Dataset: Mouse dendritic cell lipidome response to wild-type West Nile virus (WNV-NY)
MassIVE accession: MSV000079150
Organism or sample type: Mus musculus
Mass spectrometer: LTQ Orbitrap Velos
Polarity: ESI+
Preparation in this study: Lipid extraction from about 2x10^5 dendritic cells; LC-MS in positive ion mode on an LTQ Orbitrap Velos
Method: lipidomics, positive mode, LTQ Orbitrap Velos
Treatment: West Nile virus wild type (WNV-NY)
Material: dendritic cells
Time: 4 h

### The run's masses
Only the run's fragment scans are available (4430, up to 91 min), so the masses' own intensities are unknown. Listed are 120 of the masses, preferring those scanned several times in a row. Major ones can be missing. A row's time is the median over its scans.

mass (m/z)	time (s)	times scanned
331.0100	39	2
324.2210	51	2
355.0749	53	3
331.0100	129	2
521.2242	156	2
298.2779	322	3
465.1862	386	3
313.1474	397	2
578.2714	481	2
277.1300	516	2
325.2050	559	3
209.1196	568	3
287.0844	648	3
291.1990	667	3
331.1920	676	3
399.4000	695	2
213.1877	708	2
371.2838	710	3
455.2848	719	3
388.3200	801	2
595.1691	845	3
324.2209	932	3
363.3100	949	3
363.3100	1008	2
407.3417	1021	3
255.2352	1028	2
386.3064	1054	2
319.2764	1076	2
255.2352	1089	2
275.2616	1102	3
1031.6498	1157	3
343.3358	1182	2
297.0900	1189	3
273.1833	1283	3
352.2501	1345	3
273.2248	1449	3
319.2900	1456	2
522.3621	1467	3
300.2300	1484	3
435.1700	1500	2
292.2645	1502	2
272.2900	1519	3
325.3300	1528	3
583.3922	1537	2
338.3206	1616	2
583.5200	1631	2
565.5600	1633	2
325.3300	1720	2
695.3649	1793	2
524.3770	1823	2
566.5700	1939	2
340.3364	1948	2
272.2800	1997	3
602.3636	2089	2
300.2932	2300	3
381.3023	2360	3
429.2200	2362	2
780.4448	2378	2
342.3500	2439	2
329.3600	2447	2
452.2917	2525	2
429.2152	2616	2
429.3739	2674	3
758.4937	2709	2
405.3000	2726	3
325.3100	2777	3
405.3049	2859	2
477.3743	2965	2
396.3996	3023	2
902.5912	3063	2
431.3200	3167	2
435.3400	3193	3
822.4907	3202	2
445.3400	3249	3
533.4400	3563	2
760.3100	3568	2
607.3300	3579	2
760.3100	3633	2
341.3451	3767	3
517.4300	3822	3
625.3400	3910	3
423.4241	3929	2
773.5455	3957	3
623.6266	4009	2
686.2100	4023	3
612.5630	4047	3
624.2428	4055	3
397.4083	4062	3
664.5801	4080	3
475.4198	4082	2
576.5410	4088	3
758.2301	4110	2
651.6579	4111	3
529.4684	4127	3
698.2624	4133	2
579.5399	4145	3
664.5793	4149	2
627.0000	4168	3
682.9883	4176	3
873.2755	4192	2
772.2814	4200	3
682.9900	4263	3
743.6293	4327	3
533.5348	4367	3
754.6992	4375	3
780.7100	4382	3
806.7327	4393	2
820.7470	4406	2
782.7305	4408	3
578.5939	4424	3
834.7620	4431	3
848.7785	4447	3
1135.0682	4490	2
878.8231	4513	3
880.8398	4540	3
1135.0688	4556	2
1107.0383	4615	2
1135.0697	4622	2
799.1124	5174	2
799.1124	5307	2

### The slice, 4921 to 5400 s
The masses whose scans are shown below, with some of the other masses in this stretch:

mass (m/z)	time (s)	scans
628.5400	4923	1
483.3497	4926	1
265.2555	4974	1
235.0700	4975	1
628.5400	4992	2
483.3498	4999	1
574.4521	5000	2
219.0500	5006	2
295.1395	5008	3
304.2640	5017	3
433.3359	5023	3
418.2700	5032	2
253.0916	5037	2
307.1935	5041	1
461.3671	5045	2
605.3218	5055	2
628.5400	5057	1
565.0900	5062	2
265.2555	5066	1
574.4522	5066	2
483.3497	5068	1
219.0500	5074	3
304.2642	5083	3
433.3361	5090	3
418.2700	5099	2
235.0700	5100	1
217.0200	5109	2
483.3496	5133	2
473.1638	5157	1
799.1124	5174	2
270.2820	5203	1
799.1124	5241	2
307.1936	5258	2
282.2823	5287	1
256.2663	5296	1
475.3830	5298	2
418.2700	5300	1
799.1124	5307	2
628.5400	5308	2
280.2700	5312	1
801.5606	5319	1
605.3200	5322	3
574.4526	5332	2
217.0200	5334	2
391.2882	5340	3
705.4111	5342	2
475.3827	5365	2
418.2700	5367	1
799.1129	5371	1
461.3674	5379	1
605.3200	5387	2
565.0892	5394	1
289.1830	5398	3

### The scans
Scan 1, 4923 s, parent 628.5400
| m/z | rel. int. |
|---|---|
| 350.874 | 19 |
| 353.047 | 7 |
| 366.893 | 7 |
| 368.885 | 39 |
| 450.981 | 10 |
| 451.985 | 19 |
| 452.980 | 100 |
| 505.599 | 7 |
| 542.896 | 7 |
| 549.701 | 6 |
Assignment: Reads as inorganic or metal-containing ion.

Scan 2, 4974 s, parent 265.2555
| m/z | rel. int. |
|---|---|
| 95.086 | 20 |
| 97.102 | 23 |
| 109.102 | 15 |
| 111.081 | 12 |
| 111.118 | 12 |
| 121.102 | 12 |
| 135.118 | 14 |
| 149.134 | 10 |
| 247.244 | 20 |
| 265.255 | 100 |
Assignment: Losses from the precursor: H2O to 247.244. Ion formula C18H33O+; adduct and structure open.

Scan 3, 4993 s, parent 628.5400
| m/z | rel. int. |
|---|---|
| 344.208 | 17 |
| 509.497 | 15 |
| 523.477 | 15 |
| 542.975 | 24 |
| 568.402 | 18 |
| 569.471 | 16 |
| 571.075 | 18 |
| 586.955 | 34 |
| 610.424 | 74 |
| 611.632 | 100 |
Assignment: Reads as inorganic or metal-containing ion. A better scan would help confirm this.

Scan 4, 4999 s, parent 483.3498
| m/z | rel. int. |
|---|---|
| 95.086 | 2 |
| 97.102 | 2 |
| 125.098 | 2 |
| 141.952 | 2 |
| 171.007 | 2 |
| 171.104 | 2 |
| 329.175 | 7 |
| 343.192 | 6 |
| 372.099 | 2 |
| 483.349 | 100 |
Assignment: Small ions: 97.102 C7H13+, 95.086 C7H11+. Ranked ion formulas (unconfirmed): C24H52O7P+, score 0.19.

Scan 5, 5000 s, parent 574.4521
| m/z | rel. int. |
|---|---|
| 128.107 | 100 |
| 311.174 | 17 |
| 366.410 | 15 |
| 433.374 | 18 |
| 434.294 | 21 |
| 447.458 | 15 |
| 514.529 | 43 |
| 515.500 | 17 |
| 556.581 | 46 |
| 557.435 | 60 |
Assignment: Ion formula probably C35H60NO5+.

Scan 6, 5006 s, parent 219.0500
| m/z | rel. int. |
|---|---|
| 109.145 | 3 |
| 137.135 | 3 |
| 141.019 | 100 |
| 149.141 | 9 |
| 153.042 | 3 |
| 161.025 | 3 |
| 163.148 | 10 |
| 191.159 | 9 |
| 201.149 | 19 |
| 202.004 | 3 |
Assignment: Ion formula probably C12H11O2S+. A better scan would help confirm this. Some main peaks are unassigned, so the spectrum may be mixed.

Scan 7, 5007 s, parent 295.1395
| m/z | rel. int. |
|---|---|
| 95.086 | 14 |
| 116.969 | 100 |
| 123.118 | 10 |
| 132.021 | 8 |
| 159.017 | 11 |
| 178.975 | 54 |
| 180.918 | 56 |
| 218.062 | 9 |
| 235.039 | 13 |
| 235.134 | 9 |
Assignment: Small ions: 95.086 C7H11+.

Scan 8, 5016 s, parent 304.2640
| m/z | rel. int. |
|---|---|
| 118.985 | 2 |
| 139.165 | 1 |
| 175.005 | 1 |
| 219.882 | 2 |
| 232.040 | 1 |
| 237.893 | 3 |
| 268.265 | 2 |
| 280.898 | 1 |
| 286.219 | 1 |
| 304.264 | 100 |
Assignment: Ion formula C18H35NNaO+; adduct and structure open. This ion alone may not settle the call.

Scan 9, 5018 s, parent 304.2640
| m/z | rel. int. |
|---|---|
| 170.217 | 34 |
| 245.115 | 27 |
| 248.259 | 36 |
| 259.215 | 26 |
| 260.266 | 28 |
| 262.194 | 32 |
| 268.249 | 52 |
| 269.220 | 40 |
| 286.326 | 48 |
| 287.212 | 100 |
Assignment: Ion formula C18H35NNaO+; adduct and structure open. This ion alone may not settle the call. Some main peaks are unassigned, so the spectrum may be mixed.

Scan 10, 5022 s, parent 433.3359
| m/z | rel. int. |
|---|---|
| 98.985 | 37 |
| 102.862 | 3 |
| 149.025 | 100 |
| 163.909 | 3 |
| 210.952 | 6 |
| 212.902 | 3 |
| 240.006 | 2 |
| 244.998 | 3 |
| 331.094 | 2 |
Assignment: Ion formula probably C27H45O4+.
Chance of each structure for C27H44O4 [M+H]+: 2-O-decyl 1-O-nonyl benzene-1,2-dicarboxylate, CCCCCCCCCCOC(=O)c1ccccc1C(=O)OCCCCCCCCC: 0.16 | something else: 0.84

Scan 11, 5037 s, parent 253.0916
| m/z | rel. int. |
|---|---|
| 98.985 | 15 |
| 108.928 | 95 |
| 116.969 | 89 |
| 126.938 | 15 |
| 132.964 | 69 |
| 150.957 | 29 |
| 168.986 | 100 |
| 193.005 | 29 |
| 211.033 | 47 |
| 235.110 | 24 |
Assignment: No annotation.

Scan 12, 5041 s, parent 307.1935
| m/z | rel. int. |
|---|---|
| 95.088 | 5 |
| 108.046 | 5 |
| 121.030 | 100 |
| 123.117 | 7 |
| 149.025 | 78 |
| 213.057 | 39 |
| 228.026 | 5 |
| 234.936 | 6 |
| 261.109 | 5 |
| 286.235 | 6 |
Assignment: Small ions: 123.117 C9H15+.

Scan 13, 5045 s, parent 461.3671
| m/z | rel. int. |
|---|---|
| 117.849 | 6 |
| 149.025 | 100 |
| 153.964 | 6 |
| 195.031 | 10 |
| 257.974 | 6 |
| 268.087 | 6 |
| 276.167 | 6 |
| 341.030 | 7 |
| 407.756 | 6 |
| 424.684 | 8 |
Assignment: Ion formula probably C29H49O4+. Likely class: Benzene and substituted derivatives.
Chance of each structure for C29H48O4 [M+H]+: 1-O-decyl 2-O-undecyl benzene-1,2-dicarboxylate, CCCCCCCCCCCOC(=O)c1ccccc1C(=O)OCCCCCCCCCC: 0.17 | 1-O-decyl 2-O-(9-methyldecyl) benzene-1,2-dicarboxylate, CCCCCCCCCCOC(=O)c1ccccc1C(=O)OCCCCCCCCC(C)C: 0.05 | 1-O-hexadecyl 2-O-(3-methylbutyl) benzene-1,2-dicarboxylate, CCCCCCCCCCCCCCCCOC(=O)c1ccccc1C(=O)OCCC(C)C: 0.04 | 2-O-hexan-3-yl 1-O-pentadecyl benzene-1,2-dicarboxylate, CCCCCCCCCCCCCCCOC(=O)c1ccccc1C(=O)OC(CC)CCC: 0.03 | 2-O-(8-methylnonyl) 1-O-undecyl benzene-1,2-dicarboxylate, CCCCCCCCCCCOC(=O)c1ccccc1C(=O)OCCCCCCCC(C)C: 0.03 | something else: 0.68

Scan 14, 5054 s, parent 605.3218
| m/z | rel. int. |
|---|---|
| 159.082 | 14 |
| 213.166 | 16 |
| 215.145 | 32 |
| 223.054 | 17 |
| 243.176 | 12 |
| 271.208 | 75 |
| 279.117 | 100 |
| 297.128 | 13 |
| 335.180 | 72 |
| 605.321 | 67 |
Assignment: Likely Bis (2,4-di-tert-butylphenyl) pentaerythritol diphosphite, CC(C)(C)c1ccc(OP2OCC3(CO2)COP(Oc2ccc(C(C)(C)C)cc2C(C)(C)C)OC3)c(C(C)(C)C)c1 or a close isomer (C33H50O6P2, [M+H]+). Likely class: Benzene and substituted derivatives.
Chance of each structure for C33H50O6P2 [M+H]+: Bis (2,4-di-tert-butylphenyl) pentaerythritol diphosphite, CC(C)(C)c1ccc(OP2OCC3(CO2)COP(Oc2ccc(C(C)(C)C)cc2C(C)(C)C)OC3)c(C(C)(C)C)c1: 0.38 | something else: 0.62

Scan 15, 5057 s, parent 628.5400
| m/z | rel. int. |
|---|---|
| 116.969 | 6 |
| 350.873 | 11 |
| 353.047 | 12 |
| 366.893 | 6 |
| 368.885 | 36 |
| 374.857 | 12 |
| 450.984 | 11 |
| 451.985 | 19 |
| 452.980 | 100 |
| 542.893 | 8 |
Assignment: Reads as inorganic or metal-containing ion.

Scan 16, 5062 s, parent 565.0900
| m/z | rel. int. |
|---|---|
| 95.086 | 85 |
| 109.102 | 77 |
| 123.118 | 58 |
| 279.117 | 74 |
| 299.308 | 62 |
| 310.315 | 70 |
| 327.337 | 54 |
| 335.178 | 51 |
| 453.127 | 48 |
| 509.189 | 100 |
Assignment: Small ions: 123.118 C9H15+, 109.102 C8H13+, 95.086 C7H11+.

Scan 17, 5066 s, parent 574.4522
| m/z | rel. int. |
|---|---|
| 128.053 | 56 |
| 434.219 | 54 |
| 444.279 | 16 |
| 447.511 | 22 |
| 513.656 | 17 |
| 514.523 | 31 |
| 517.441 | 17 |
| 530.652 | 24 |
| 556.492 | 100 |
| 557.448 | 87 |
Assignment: Ion formula probably C35H60NO5+.

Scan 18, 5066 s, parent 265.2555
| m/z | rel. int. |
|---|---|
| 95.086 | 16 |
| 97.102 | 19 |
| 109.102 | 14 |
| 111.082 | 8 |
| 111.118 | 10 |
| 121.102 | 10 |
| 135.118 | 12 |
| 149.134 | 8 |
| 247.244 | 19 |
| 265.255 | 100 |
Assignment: Losses from the precursor: H2O to 247.244. Ion formula C18H33O+; adduct and structure open.

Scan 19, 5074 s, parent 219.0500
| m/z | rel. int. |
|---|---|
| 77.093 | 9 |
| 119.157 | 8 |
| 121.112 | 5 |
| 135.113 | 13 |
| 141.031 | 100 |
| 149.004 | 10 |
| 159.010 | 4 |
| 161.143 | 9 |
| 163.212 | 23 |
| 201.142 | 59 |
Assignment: Ion formula probably C12H11O2S+. A better scan would help confirm this. Some main peaks are unassigned, so the spectrum may be mixed.

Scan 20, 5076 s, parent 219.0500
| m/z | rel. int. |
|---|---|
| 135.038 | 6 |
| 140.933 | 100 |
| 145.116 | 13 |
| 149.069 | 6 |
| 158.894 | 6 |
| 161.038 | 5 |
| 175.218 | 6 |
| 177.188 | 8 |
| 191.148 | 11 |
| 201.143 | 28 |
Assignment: Ion formula probably C12H11O2S+. A better scan would help confirm this. Some main peaks are unassigned, so the spectrum may be mixed.

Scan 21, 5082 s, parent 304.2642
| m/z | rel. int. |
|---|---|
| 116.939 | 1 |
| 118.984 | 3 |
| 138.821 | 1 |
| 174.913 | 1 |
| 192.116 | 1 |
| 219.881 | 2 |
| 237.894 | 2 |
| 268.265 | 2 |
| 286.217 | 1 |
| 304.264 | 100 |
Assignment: Ion formula C18H35NNaO+; adduct and structure open. This ion alone may not settle the call.

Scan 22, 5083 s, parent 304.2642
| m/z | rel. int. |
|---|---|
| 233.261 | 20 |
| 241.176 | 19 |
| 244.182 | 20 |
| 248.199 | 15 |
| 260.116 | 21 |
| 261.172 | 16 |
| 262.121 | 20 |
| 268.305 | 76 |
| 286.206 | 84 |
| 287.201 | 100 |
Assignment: Ion formula C18H35NNaO+; adduct and structure open. This ion alone may not settle the call. Some main peaks are unassigned, so the spectrum may be mixed.

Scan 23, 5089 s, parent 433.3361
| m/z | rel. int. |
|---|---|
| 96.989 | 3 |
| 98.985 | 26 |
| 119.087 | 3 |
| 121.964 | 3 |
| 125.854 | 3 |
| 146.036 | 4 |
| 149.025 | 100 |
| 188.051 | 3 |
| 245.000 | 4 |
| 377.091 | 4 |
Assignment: Ranked ion formulas (unconfirmed): C27H45O4+, score 0.36.

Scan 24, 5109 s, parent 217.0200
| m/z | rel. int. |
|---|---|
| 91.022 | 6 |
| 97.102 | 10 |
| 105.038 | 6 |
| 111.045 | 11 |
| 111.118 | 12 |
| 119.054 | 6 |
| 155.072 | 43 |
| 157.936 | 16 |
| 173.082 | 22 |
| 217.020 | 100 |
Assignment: Unknown.

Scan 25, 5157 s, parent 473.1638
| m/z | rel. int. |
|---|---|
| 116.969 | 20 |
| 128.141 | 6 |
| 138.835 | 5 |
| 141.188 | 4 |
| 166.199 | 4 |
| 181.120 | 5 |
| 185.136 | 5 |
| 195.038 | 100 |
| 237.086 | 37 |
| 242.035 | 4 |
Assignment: Ranked ion formulas (unconfirmed): C24H24F3N4OS+, score 0.20.

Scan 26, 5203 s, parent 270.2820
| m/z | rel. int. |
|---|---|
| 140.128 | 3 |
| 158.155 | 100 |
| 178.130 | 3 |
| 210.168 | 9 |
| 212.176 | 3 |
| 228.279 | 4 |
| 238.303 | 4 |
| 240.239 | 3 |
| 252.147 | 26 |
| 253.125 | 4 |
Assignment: Ion formula C17H36NO+; adduct and structure open.

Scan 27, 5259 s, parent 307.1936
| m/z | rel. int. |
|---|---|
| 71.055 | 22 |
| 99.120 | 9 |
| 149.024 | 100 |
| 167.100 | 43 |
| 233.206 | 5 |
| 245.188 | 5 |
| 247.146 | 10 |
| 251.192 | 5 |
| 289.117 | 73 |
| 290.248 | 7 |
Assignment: Ion formula probably C18H27O4+. Some main peaks are unassigned, so the spectrum may be mixed.

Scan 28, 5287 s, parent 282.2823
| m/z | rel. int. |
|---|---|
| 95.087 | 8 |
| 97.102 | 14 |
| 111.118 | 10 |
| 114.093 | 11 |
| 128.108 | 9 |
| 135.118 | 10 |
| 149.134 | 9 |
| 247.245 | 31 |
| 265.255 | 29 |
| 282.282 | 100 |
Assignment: Losses from the precursor: NH3 to 265.255, H2O + NH3 to 247.245. A weak lead: FA 18:1 amide, C18H35NO, [M+H]+.

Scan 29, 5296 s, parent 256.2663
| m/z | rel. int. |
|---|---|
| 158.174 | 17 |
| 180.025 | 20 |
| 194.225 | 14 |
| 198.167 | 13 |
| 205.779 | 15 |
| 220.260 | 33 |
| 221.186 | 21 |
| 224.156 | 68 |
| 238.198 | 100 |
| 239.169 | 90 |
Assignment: Ion formula probably C16H34NO+. Some main peaks are unassigned, so the spectrum may be mixed.

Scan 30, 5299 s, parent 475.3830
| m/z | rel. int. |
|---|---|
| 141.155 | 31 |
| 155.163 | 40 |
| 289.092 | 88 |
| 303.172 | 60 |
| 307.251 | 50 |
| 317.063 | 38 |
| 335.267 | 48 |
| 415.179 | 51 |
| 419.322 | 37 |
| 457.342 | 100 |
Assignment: Losses from the precursor: C4H8 to 419.322.

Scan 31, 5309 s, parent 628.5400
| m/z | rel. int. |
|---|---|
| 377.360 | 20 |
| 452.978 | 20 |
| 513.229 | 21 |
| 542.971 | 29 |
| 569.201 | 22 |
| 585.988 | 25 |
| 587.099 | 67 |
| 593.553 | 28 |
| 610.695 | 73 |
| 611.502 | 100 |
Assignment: Reads as inorganic or metal-containing ion. A better scan would help confirm this.

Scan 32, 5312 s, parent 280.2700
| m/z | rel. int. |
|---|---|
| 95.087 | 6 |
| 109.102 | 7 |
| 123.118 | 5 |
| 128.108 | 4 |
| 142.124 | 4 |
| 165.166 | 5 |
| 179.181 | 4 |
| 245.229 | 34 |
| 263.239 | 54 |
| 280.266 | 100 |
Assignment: Unknown.

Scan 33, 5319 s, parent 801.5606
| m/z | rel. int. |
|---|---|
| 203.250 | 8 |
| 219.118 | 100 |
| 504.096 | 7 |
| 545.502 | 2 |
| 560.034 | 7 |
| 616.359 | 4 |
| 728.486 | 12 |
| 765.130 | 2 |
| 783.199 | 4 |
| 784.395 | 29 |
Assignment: Likely formula C48H69N3O6 ([M+NH4]+, ion C48H73N4O6+). This ion alone may not settle the call.

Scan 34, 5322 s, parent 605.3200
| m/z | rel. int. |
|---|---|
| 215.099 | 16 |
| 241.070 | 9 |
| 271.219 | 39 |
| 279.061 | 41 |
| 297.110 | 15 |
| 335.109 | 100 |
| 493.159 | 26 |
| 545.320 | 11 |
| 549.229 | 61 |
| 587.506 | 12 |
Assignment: Ion formula C33H51O6P2+; adduct and structure open. A better scan would help confirm this. Some main peaks are unassigned, so the spectrum may be mixed.

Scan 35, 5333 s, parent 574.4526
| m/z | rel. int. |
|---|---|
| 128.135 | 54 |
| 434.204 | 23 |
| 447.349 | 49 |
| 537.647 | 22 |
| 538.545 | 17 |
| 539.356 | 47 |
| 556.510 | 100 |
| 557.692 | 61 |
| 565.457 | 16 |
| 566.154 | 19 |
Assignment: Ion formula probably C35H60NO5+. A better scan would help confirm this. Some main peaks are unassigned, so the spectrum may be mixed.

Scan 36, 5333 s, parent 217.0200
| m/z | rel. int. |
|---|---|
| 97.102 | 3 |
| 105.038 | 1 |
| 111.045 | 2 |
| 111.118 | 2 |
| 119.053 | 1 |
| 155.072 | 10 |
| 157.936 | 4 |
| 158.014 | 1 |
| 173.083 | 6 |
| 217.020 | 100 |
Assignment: Unknown.

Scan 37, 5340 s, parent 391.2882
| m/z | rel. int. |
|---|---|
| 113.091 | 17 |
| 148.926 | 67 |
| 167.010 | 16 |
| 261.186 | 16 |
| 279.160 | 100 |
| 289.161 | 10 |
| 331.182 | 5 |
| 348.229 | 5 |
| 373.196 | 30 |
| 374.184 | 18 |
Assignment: Ion formula probably C24H39O4+. Some main peaks are unassigned, so the spectrum may be mixed.

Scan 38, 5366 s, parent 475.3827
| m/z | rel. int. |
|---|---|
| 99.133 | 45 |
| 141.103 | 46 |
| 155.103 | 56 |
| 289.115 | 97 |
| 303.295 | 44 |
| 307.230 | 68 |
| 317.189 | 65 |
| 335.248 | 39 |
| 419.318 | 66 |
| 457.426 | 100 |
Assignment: Ion formula probably C30H51O4+. Some main peaks are unassigned, so the spectrum may be mixed.

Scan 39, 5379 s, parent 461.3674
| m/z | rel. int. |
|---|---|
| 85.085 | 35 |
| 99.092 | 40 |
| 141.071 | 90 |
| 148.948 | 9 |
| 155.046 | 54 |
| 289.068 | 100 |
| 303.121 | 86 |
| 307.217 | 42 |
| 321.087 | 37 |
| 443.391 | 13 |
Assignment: Small ions: 141.071 C11H9+, 99.092 C5H11N2+.

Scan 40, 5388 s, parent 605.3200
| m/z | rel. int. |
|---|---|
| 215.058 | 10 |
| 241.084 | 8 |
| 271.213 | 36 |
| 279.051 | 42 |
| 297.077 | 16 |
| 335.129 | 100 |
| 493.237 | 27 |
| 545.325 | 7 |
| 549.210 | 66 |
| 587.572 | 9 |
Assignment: Ion formula C33H51O6P2+; adduct and structure open. A better scan would help confirm this.

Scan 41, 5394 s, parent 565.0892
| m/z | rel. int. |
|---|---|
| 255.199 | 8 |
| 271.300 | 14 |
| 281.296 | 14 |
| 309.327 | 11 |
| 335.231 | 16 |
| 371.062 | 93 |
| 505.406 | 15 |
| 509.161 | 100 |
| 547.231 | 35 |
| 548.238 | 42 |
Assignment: Ion formula probably C16H27N2O16P2+. Some main peaks are unassigned, so the spectrum may be mixed.

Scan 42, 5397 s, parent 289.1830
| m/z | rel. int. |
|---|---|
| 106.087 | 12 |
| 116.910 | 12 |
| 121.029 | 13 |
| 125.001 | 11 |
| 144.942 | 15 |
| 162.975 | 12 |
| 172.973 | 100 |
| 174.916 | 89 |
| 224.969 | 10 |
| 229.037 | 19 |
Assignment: No confident match or formula.

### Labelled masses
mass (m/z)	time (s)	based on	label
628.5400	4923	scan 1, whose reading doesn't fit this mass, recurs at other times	unassigned (perhaps background, or a peak's tail)
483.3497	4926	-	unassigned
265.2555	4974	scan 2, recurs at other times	C18H33O+ (perhaps background, or a peak's tail)
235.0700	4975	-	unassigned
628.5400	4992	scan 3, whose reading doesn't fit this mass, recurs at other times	unassigned (perhaps background, or a peak's tail)
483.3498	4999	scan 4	unassigned
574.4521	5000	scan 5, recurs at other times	tentatively C35H60NO5+ (perhaps background, or a peak's tail)
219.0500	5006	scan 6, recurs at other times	tentatively C12H11O2S+ (the spectrum may be mixed) (perhaps background, or a peak's tail)
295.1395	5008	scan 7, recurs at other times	unassigned (perhaps background, or a peak's tail)
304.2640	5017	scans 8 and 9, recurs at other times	probably C18H35NNaO+ (perhaps background, or a peak's tail)
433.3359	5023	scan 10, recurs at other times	tentatively C27H45O4+ (perhaps background, or a peak's tail)
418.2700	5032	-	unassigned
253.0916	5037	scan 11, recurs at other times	unassigned (perhaps background, or a peak's tail)
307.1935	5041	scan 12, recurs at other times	unassigned (perhaps background, or a peak's tail)
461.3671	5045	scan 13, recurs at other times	tentatively C29H49O4+ (perhaps background, or a peak's tail)
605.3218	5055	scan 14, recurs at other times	likely Bis (2,4-di-tert-butylphenyl) pentaerythritol diphosphite or an isomer, C33H50O6P2 [M+H]+, usually a lab contaminant (perhaps background, or a peak's tail)
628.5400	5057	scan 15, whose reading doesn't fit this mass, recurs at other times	unassigned (perhaps background, or a peak's tail)
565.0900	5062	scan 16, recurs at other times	unassigned (perhaps background, or a peak's tail)
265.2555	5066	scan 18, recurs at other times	C18H33O+ (perhaps background, or a peak's tail)
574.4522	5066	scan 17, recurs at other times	tentatively C35H60NO5+ (perhaps background, or a peak's tail)
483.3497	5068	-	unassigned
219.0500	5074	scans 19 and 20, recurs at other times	tentatively C12H11O2S+ (the spectrum may be mixed) (perhaps background, or a peak's tail)
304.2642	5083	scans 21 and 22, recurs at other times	probably C18H35NNaO+ (perhaps background, or a peak's tail)
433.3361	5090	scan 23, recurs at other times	unassigned (perhaps background, or a peak's tail)
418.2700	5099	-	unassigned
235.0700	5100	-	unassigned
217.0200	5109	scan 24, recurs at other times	unassigned (perhaps background, or a peak's tail)
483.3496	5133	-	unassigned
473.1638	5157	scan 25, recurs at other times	unassigned (perhaps background, or a peak's tail)
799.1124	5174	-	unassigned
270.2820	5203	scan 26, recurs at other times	C17H36NO+ (perhaps background, or a peak's tail)
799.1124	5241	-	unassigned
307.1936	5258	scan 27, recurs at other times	tentatively C18H27O4+ (the spectrum may be mixed) (perhaps background, or a peak's tail)
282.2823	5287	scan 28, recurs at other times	tentatively FA 18:1 amide, C18H35NO [M+H]+, usually a lab contaminant (perhaps background, or a peak's tail)
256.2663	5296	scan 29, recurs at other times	tentatively C16H34NO+ (the spectrum may be mixed) (perhaps background, or a peak's tail)
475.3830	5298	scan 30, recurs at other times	unassigned (perhaps background, or a peak's tail)
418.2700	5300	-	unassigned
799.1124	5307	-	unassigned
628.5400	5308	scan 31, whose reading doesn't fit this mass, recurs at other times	unassigned (perhaps background, or a peak's tail)
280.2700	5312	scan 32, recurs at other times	unassigned (perhaps background, or a peak's tail)
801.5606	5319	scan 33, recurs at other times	probably C48H69N3O6 [M+NH4]+ (perhaps background, or a peak's tail)
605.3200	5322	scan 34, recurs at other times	probably C33H51O6P2+ (the spectrum may be mixed) (perhaps background, or a peak's tail)
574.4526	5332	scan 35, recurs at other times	tentatively C35H60NO5+ (the spectrum may be mixed) (perhaps background, or a peak's tail)
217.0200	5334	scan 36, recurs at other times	unassigned (perhaps background, or a peak's tail)
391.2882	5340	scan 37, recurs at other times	tentatively C24H39O4+ (the spectrum may be mixed) (perhaps background, or a peak's tail)
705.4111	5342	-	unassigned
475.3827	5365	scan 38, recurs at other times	tentatively C30H51O4+ (the spectrum may be mixed) (perhaps background, or a peak's tail)
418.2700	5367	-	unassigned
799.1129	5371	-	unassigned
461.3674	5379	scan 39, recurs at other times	unassigned (perhaps background, or a peak's tail)
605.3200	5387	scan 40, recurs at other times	probably C33H51O6P2+ (perhaps background, or a peak's tail)
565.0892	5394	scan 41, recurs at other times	tentatively C16H27N2O16P2+ (the spectrum may be mixed) (perhaps background, or a peak's tail)
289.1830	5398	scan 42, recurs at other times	unassigned (perhaps background, or a peak's tail)